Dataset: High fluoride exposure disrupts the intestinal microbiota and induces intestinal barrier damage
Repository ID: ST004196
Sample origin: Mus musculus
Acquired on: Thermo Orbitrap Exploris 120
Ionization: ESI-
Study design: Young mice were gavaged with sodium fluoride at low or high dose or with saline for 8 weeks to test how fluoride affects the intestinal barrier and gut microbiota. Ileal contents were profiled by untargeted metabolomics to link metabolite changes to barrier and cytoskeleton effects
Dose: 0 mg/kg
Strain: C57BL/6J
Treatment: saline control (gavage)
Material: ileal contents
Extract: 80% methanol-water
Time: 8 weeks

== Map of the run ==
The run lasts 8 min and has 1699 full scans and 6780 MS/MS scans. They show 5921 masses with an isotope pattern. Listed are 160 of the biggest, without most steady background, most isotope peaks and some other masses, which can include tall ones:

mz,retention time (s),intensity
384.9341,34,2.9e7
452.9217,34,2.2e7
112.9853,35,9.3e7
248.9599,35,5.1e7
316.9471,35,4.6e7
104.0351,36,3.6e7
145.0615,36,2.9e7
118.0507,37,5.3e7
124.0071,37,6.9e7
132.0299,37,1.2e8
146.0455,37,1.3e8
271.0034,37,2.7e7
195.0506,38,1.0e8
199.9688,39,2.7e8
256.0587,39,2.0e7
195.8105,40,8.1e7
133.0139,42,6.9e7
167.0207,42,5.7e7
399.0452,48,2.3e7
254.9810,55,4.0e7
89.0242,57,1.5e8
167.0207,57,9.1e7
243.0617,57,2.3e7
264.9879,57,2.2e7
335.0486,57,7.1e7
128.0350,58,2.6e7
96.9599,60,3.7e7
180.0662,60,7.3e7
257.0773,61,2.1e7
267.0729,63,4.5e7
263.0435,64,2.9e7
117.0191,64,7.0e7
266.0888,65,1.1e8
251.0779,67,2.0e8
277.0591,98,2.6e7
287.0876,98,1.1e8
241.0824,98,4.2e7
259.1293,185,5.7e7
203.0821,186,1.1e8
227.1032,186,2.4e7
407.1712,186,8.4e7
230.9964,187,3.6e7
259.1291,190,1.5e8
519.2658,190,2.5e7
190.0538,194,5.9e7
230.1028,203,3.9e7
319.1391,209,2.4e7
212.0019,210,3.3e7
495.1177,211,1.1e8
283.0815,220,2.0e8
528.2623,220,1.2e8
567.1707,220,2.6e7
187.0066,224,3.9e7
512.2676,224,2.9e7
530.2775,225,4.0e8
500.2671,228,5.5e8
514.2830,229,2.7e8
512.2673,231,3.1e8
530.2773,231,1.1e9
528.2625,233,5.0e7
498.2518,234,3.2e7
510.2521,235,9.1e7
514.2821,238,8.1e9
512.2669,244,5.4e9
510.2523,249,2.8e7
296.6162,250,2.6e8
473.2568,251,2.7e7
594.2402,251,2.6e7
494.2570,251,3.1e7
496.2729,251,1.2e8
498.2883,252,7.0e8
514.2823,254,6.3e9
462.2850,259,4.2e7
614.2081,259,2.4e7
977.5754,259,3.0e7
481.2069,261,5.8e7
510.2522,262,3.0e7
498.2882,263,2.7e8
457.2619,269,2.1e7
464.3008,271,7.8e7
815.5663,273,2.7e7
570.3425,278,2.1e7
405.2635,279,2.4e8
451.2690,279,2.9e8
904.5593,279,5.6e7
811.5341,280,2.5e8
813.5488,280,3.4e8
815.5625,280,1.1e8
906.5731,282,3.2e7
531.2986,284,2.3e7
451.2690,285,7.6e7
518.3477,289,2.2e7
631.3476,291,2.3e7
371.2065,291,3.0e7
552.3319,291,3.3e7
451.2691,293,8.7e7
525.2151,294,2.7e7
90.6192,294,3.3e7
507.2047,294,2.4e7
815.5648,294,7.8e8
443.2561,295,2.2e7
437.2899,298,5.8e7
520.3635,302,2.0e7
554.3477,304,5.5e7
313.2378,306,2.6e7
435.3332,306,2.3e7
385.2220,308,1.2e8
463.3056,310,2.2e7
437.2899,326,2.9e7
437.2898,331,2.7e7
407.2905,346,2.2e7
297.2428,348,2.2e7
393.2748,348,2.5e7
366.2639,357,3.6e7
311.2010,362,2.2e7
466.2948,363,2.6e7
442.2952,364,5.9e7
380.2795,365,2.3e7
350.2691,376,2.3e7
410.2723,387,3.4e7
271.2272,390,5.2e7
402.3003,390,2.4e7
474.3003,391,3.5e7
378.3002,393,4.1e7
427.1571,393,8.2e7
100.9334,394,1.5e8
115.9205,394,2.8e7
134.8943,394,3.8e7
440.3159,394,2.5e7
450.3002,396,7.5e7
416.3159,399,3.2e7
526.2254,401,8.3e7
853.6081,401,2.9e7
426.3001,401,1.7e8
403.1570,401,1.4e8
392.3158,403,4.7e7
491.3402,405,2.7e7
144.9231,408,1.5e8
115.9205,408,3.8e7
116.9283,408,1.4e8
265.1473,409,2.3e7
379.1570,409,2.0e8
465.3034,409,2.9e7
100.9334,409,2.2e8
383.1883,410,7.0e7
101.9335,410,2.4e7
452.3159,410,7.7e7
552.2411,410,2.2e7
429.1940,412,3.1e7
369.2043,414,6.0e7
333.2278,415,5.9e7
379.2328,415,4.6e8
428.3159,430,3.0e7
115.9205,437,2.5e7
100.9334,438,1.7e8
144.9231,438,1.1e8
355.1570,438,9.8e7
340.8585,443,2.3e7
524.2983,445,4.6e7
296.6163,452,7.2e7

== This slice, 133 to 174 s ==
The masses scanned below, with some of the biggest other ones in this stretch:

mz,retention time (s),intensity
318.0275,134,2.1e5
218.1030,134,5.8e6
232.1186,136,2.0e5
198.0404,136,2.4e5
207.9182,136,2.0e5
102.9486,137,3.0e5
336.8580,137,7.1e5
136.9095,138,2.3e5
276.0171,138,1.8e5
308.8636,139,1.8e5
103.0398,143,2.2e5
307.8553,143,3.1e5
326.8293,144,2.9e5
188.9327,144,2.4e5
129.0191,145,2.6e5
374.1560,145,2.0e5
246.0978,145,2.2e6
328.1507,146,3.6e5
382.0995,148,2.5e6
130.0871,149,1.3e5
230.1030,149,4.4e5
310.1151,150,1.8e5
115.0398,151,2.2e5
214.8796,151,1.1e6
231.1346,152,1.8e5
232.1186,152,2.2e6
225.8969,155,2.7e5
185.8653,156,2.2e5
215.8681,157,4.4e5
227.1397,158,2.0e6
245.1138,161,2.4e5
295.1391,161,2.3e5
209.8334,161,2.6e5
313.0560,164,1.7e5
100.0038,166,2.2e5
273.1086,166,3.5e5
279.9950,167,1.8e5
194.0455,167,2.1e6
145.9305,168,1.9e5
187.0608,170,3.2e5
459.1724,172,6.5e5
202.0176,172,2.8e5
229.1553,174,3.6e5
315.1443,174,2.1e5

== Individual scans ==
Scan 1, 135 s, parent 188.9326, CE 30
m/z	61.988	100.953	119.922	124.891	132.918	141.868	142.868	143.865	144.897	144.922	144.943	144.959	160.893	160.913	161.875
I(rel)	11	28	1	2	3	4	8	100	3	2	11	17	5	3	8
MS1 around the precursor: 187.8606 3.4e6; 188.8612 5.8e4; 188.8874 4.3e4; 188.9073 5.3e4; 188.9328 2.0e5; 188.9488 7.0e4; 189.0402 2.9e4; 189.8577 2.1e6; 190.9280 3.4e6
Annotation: Reads as inorganic or metal-containing ion. Confidence 0.80. The spectrum may be mixed.

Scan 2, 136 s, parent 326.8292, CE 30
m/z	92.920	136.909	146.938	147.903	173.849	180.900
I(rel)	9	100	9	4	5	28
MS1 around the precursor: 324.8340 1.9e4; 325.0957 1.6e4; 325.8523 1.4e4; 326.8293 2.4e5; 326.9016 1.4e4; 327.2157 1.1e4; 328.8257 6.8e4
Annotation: Reads as inorganic or metal-containing ion. Confidence 0.80.

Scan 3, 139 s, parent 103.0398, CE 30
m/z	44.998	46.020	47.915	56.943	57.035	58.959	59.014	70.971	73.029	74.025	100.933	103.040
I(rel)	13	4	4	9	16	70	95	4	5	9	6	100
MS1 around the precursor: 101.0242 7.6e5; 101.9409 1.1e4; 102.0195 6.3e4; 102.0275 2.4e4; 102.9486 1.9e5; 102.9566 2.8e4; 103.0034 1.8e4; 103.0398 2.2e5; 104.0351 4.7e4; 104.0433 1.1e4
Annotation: Not annotated. The spectrum may be mixed.

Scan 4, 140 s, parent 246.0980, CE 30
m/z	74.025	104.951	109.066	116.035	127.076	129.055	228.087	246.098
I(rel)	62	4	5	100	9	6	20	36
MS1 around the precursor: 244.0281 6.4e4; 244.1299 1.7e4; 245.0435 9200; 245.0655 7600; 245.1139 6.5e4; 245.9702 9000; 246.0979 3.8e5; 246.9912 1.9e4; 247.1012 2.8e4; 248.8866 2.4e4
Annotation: C10H16NO6-; most likely C10H17NO6 as [M-H]-. No structure assigned. Confidence 1.00. Class: Carboxylic acids and derivatives.
Ranked candidates for C10H17NO6 [M-H]-: O=C(O)CCCCC(O)CC(=O)NCC(=O)O (in silico), p=21%; none of these, p=79%
Fragment ions: 246.098: C10H16NO6- (precursor); 228.087: C10H14NO5-; 129.055: C6H9O3-; 127.076: C7H11O2-; 116.035: C4H6NO3-; 109.066: C7H9O-; 74.025: C2H4NO2-

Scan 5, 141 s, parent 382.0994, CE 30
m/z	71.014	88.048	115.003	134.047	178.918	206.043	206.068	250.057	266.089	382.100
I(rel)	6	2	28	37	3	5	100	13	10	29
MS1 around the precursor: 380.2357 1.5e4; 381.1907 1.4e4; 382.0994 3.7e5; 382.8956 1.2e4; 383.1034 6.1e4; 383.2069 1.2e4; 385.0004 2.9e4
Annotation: [M-H]- of S-N6-succinyladenosine (C14H17N5O8); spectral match. OC(=O)C(CC(=O)O)Nc1ncnc2c1ncn2C1OC(CO)C(O)C1O. Belongs to Purine nucleosides.
Fragment ions: 382.100: C14H16N5O8- (precursor); 266.089: C10H12N5O4-; 206.068: C8H8N5O2-; 134.047: C5H4N5- deprotonated adenine; 115.003: C4H3O4-

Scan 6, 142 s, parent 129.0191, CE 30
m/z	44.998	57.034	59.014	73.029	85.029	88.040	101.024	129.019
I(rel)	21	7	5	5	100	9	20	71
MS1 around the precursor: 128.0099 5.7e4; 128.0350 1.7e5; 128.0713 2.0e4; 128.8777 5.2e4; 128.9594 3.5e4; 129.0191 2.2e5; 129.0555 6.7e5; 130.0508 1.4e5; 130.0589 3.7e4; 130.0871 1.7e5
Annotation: C5H5O4-; most likely C5H6O4 as [M-H]-. No structure assigned. Confidence 0.96.
Ranked candidates for C5H6O4 [M-H]-: Citraconic acid, CC(=CC(=O)O)C(=O)O, p=33%; 2-methyl-3,4-dioxobutanoic acid, CC(C(=O)O)C(=O)C=O, p=7%; O=C1CCC(C(=O)O)O1, p=4%; 2,5-dioxopentanoic acid, O=CCCC(=O)C(=O)O, p=4%; none of these, p=52%
Fragment ions: 129.019: C5H5O4- (precursor); 101.024: C4H5O3-; 85.029: C4H5O2-; 73.029: C3H5O2-; 59.014: C2H3O2-; 57.034: C3H5O-; 44.998: CHO2-

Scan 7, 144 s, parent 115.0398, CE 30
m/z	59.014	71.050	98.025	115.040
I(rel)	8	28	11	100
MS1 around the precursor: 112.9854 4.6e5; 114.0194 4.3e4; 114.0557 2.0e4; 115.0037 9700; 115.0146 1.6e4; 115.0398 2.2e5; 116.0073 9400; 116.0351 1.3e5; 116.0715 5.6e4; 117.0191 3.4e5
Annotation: Composition C5H7O3-; not identified further. Confidence 1.00.
Fragment ions: 115.040: C5H7O3- (precursor); 71.050: C4H7O-; 59.014: C2H3O2-

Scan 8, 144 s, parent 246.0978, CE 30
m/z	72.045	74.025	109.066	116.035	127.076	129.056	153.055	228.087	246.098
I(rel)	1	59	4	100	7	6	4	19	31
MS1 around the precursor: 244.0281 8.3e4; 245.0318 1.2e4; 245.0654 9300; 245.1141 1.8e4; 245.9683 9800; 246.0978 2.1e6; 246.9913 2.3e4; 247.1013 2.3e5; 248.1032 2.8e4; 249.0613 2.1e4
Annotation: C10H16NO6-; most likely C10H17NO6 as [M-H]-. No structure assigned. Confidence 1.00. Class: Carboxylic acids and derivatives.
Ranked candidates for C10H17NO6 [M-H]-: O=C(O)CCCCC(O)CC(=O)NCC(=O)O (in silico), p=21%; none of these, p=79%
Fragment ions: 246.098: C10H16NO6- (precursor); 228.087: C10H14NO5-; 129.056: C6H9O3-; 127.076: C7H11O2-; 116.035: C4H6NO3-; 109.066: C7H9O-; 74.025: C2H4NO2-

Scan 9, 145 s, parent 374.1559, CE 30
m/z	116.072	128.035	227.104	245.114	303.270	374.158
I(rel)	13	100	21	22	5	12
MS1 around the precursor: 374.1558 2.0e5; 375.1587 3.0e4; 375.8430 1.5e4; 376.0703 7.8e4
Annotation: Composition C15H24N3O8-; not identified further. Confidence 1.00. Class: Carboxylic acids and derivatives.
Fragment ions: 374.158: C15H24N3O8- (precursor); 245.114: C10H17N2O5-; 128.035: C5H6NO3-; 116.072: C5H10NO2-

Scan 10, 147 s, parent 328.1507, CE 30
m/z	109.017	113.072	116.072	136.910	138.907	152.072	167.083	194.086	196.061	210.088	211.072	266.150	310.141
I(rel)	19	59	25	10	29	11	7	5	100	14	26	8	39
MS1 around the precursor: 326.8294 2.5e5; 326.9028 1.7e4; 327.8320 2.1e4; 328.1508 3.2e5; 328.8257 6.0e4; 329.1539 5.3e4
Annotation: Likely Pro-Asp-Val, CC(C)C(NC(=O)C(CC(=O)O)NC(=O)C1CCCN1)C(=O)O or a close isomer (C14H23N3O6, [M-H]-). Confidence 0.72. Class: Peptidomimetics.
Fragment ions: 310.141: C14H20N3O5-; 266.150: C13H20N3O3-; 211.072: C9H11N2O4-; 210.088: C9H12N3O3-; 196.061: C9H10NO4-; 152.072: C8H10NO2-; 116.072: C5H10NO2-; 113.072: C5H9N2O-; 109.017: C5H3NO2-•

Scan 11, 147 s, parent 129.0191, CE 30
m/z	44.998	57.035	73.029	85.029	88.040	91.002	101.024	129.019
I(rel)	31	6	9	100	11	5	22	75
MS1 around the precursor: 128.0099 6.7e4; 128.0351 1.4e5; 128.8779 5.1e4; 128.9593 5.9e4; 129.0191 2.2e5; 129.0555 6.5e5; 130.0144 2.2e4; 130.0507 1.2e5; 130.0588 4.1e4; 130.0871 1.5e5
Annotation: C5H5O4-; most likely C5H6O4 as [M-H]-. No structure assigned. Confidence 0.95.
Ranked candidates for C5H6O4 [M-H]-: Citraconic acid, CC(=CC(=O)O)C(=O)O, p=33%; 2-methyl-3,4-dioxobutanoic acid, CC(C(=O)O)C(=O)C=O, p=7%; O=C1CCC(C(=O)O)O1, p=4%; 2,5-dioxopentanoic acid, O=CCCC(=O)C(=O)O, p=4%; none of these, p=52%
Fragment ions: 129.019: C5H5O4- (precursor); 101.024: C4H5O3-; 85.029: C4H5O2-; 73.029: C3H5O2-; 57.035: C3H5O-; 44.998: CHO2-

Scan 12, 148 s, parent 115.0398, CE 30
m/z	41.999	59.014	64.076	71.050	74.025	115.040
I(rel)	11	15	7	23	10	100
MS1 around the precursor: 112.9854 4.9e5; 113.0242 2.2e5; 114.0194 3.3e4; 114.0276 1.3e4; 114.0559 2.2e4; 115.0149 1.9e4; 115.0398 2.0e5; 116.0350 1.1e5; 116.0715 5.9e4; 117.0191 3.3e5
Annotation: Composition C5H7O3-; not identified further. Confidence 0.99.
Fragment ions: 115.040: C5H7O3- (precursor); 71.050: C4H7O-; 59.014: C2H3O2-

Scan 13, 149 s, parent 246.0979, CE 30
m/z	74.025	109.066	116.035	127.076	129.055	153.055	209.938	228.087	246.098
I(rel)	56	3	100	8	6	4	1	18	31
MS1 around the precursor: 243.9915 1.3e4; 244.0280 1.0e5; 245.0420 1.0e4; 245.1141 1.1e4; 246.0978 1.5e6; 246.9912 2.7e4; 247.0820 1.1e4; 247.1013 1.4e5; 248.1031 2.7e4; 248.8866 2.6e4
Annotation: C10H16NO6-; most likely C10H17NO6 as [M-H]-. No structure assigned. Confidence 1.00. Class: Carboxylic acids and derivatives.
Ranked candidates for C10H17NO6 [M-H]-: O=C(O)CCCCC(O)CC(=O)NCC(=O)O (in silico), p=21%; none of these, p=79%
Fragment ions: 246.098: C10H16NO6- (precursor); 228.087: C10H14NO5-; 153.055: C8H9O3-; 129.055: C6H9O3-; 127.076: C7H11O2-; 116.035: C4H6NO3-; 74.025: C2H4NO2-

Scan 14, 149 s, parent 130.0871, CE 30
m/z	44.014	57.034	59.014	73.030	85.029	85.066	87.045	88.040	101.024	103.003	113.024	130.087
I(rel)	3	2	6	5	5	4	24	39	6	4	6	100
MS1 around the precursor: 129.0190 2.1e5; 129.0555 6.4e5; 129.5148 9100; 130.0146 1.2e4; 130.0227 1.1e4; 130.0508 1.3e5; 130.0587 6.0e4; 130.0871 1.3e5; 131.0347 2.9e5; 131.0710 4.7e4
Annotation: Composition C6H12NO2-; not identified further. Confidence 1.00. Class: Carboxylic acids and derivatives. Possibly formed in the source.
Fragment ions: 130.087: C6H12NO2- (precursor); 88.040: C3H6NO2-; 87.045: C4H7O2-; 85.066: C5H9O-; 85.029: C4H5O2-; 73.030: C3H5O2-; 59.014: C2H3O2-; 57.034: C3H5O-; 44.014: CH2NO-

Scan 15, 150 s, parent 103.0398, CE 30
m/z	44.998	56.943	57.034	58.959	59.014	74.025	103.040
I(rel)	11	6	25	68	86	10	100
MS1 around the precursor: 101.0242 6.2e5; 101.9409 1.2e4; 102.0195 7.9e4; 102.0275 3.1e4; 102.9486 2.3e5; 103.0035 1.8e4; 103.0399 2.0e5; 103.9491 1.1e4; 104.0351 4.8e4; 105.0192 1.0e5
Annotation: Composition C4H7O3-; not identified further. Confidence 1.00.
Fragment ions: 103.040: C4H7O3- (precursor); 59.014: C2H3O2-; 57.034: C3H5O-; 44.998: CHO2-

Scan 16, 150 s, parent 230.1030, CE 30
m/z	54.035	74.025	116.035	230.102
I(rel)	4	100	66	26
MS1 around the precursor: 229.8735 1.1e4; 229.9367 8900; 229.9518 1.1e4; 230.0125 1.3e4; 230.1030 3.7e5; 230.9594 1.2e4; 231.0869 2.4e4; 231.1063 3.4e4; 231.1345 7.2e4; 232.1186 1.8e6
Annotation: C10H16NO5-; most likely C10H17NO5 as [M-H]-. No structure assigned. Confidence 0.89. Class: Carboxylic acids and derivatives.
Fragment ions: 230.102: C10H16NO5- (precursor); 116.035: C4H6NO3-; 74.025: C2H4NO2-; 54.035: C3H4N-

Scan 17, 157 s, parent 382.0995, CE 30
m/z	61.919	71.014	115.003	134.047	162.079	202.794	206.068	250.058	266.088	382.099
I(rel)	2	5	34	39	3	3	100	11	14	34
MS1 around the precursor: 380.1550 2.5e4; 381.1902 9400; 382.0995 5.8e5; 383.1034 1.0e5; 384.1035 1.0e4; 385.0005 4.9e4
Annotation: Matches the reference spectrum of S-N6-succinyladenosine. Formula C14H17N5O8, ion [M-H]-, structure O=C(O)CC(Nc1ncnc2c1ncn2C1OC(CO)C(O)C1O)C(=O)O. Belongs to Nucleosides, nucleotides, and analogues > Purine nucleosides.
Fragment ions: 382.099: C14H16N5O8- (precursor); 250.058: C9H8N5O4-; 206.068: C8H8N5O2-; 162.079: C7H8N5-; 134.047: C5H4N5- deprotonated adenine; 115.003: C4H3O4-; 71.014: C3H3O2-

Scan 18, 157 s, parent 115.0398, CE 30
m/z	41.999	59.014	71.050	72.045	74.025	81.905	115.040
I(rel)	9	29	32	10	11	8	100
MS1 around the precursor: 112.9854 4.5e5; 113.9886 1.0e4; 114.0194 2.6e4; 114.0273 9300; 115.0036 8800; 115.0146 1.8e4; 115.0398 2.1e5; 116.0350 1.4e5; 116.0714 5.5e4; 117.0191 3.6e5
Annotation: Composition C5H7O3-; not identified further. Confidence 1.00. Class: Fatty Acyls.
Fragment ions: 115.040: C5H7O3- (precursor); 71.050: C4H7O-; 59.014: C2H3O2-

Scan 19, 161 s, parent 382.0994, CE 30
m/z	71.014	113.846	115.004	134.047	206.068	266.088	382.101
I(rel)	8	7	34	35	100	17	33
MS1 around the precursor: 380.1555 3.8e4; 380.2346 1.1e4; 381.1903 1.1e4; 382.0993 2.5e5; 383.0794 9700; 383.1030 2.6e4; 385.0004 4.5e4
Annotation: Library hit: S-N6-succinyladenosine; C14H17N5O8; [M-H]-; O=C(O)CC(Nc1ncnc2c1ncn2C1OC(CO)C(O)C1O)C(=O)O. Belongs to Nucleosides, nucleotides, and analogues / Purine nucleosides.
Fragment ions: 382.101: C14H16N5O8- (precursor); 206.068: C8H8N5O2-; 134.047: C5H4N5- deprotonated adenine; 115.004: C4H3O4-; 71.014: C3H3O2-

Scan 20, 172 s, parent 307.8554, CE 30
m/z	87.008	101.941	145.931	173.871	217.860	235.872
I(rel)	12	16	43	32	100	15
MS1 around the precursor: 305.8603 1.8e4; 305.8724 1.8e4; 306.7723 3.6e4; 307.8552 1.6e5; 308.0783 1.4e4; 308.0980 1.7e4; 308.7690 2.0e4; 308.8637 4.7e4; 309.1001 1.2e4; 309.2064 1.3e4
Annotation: Reads as inorganic or metal-containing ion. Confidence 0.80.

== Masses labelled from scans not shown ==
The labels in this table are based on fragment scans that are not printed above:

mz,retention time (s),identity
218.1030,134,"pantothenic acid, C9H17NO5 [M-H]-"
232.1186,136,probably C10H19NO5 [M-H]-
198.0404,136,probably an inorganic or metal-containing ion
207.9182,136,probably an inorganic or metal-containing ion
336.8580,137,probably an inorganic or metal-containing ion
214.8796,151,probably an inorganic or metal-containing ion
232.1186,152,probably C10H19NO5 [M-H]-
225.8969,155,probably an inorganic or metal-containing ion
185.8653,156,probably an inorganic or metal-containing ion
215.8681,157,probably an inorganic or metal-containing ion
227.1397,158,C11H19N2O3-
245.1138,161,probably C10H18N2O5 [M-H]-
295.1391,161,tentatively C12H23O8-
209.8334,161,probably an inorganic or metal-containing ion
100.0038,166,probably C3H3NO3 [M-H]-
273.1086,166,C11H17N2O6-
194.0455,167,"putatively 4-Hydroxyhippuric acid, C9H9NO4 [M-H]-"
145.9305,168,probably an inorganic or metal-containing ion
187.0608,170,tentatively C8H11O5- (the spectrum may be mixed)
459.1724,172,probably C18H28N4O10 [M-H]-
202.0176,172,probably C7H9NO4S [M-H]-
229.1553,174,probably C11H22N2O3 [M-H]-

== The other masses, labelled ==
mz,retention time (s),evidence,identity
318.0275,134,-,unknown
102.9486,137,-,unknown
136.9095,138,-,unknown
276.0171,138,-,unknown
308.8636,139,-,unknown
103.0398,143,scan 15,C4H7O3-
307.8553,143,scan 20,probably an inorganic or metal-containing ion
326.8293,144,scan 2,probably an inorganic or metal-containing ion
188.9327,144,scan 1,probably an inorganic or metal-containing ion
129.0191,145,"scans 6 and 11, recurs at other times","probably C5H6O4 [M-H]- (perhaps background, or a peak's tail)"
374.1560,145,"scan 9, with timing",probably [M+HCOO]- of the molecule that gives 328.1507 (likely Pro-Asp-Val or an isomer)
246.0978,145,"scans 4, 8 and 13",probably C10H17NO6 [M-H]-
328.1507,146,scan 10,"likely Pro-Asp-Val or an isomer, C14H23N3O6 [M-H]-"
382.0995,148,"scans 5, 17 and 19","putatively S-N6-succinyladenosine, C14H17N5O8 [M-H]-"
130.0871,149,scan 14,C6H12NO2-
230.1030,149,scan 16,probably C10H17NO5 [M-H]-
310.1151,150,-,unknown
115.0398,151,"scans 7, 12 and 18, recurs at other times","C5H7O3- (perhaps background, or a peak's tail)"
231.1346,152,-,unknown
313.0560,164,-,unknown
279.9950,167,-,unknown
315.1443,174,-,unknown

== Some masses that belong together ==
- At 146 s, 2 masses probably come from one molecule, likely Pro-Asp-Val or an isomer (C14H23N3O6): 328.1507 [M-H]- and 374.1560 [M+HCOO]-.